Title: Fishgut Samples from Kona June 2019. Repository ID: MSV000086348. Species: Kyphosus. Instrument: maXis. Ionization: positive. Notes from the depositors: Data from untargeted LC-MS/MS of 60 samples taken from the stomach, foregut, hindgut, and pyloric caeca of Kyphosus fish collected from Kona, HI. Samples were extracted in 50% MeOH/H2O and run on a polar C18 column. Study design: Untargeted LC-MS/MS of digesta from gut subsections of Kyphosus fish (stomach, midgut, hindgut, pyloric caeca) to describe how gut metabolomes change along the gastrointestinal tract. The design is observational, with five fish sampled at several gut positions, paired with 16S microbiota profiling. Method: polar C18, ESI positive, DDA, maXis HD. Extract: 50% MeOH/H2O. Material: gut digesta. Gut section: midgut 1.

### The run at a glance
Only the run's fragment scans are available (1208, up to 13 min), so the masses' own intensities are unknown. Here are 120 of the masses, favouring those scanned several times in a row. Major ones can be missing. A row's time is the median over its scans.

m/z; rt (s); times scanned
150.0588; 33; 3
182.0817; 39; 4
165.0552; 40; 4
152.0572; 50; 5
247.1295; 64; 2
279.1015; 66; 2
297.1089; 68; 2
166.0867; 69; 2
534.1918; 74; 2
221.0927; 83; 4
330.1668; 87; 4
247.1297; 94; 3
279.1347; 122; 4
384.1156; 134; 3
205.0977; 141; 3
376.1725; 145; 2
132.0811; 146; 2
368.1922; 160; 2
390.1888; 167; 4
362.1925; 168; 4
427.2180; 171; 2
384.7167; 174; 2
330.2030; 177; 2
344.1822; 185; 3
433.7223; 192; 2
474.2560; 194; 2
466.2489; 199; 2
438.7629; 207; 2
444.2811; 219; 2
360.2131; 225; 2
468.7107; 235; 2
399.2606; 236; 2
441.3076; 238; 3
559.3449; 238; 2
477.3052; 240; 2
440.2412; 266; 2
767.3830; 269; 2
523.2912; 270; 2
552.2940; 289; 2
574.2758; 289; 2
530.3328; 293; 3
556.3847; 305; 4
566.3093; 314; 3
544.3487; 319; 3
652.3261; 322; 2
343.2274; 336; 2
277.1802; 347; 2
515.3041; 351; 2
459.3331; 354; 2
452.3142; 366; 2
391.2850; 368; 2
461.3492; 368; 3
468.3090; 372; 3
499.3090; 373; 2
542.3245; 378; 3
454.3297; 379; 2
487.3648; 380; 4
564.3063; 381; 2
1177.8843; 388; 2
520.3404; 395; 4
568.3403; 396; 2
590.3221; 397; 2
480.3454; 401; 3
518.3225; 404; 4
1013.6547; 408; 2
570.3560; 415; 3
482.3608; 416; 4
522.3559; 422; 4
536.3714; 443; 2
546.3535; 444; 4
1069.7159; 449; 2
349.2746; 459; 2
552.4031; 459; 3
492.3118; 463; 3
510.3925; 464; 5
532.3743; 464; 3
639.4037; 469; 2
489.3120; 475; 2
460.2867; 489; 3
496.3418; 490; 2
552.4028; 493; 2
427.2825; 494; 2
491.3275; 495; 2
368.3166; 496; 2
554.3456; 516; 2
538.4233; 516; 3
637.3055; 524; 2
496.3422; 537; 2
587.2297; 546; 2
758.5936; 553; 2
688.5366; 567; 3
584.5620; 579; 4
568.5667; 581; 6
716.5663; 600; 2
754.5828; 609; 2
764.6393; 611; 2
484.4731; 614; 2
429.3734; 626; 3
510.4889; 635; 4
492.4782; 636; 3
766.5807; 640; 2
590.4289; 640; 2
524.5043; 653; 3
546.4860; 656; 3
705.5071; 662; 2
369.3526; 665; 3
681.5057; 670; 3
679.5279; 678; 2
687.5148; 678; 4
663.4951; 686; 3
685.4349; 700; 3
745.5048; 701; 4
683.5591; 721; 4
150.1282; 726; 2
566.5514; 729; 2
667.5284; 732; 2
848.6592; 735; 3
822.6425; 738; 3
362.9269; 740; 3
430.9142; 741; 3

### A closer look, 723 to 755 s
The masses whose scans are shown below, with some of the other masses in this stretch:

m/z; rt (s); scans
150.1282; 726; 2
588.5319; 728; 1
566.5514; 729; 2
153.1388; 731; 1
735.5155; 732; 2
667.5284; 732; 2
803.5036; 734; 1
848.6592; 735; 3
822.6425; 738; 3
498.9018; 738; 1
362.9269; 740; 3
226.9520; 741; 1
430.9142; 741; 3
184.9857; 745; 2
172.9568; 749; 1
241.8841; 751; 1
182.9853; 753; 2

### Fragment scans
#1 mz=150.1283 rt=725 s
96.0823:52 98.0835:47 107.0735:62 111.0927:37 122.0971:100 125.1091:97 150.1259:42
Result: Best ion formula, uncertain: C10H16N+. This scan alone may not settle the call.

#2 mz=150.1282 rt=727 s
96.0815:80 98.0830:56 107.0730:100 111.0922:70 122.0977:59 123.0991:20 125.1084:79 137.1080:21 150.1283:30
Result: The ion is C10H16N+. This scan alone may not settle the call.

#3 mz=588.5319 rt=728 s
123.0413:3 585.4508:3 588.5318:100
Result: The ion is C36H71NNaO3+. Another ion of the same compound would help confirm this.

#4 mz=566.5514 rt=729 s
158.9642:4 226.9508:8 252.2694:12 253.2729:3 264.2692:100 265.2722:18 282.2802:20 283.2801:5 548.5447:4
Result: [M+H]+ of Cer 18:1;O2/18:0, C36H71NO3 (rule-based lipid annotation). Double-bond positions are not determined.
Assigned peaks:
252.2694 = C17H34N+
264.2692 = C18H34N+
282.2802 = C18H36NO+

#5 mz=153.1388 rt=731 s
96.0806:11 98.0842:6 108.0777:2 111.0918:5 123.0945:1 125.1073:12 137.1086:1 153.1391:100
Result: The ion is C9H17N2+. Likely class: Azepanes.
Assigned peaks:
96.0806 = C6H10N+ (loss of C3H7N)
111.0918 = C6H11N2+ (loss of C3H6)
125.1073 = C7H13N2+ (loss of C2H4)
137.1086 = C8H13N2+ (loss of CH4)
153.1391 = C9H17N2+ precursor

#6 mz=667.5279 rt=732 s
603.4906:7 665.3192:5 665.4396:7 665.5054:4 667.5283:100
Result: Likely inorganic or metal-containing ion. This scan alone may not settle the call.

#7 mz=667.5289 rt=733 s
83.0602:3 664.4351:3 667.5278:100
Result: Likely inorganic or metal-containing ion. This scan alone may not settle the call.

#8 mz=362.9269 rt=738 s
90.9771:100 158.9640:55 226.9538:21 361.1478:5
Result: Likely salt cluster ion.

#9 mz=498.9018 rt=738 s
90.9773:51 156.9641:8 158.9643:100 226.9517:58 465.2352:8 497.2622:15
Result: Likely salt cluster ion.

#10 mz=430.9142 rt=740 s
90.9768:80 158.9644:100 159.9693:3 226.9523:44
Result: Likely salt cluster ion.

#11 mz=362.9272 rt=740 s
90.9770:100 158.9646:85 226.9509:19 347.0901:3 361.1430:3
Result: Likely salt cluster ion.

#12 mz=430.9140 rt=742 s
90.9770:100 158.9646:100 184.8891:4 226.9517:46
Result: Likely salt cluster ion.

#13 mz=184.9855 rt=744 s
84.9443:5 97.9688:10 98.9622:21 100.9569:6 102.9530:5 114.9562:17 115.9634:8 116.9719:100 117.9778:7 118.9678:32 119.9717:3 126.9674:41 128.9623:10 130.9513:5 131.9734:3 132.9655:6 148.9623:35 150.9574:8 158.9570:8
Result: Likely inorganic or metal-containing ion.

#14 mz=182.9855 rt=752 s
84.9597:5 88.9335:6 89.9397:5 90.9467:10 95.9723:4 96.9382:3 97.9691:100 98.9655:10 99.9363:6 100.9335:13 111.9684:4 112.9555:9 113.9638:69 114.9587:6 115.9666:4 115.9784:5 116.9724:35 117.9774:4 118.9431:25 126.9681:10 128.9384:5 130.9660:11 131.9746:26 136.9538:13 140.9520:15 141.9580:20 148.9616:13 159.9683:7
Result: Likely inorganic or metal-containing ion.

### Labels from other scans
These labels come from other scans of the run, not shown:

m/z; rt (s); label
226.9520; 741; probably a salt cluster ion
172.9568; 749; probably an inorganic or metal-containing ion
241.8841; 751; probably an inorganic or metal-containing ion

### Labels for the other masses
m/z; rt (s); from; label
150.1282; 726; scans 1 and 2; tentatively C10H16N+
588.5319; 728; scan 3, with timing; probably [M+Na]+ of the molecule that gives 566.5514 (Cer 18:1;O2/18:0)
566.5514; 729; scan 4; Cer 18:1;O2/18:0, C36H71NO3 [M+H]+
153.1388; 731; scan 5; C9H17N2+
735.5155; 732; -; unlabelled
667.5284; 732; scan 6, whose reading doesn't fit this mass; unlabelled
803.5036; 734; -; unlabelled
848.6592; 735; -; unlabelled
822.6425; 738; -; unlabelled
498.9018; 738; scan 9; probably a salt cluster ion
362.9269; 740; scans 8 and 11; probably a salt cluster ion
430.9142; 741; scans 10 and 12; probably a salt cluster ion
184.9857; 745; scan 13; probably an inorganic or metal-containing ion
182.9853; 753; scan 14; probably an inorganic or metal-containing ion

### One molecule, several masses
- At 729 s, 2 masses probably come from one molecule, Cer 18:1;O2/18:0 (C36H71NO3): 566.5514 [M+H]+ and 588.5319 [M+Na]+.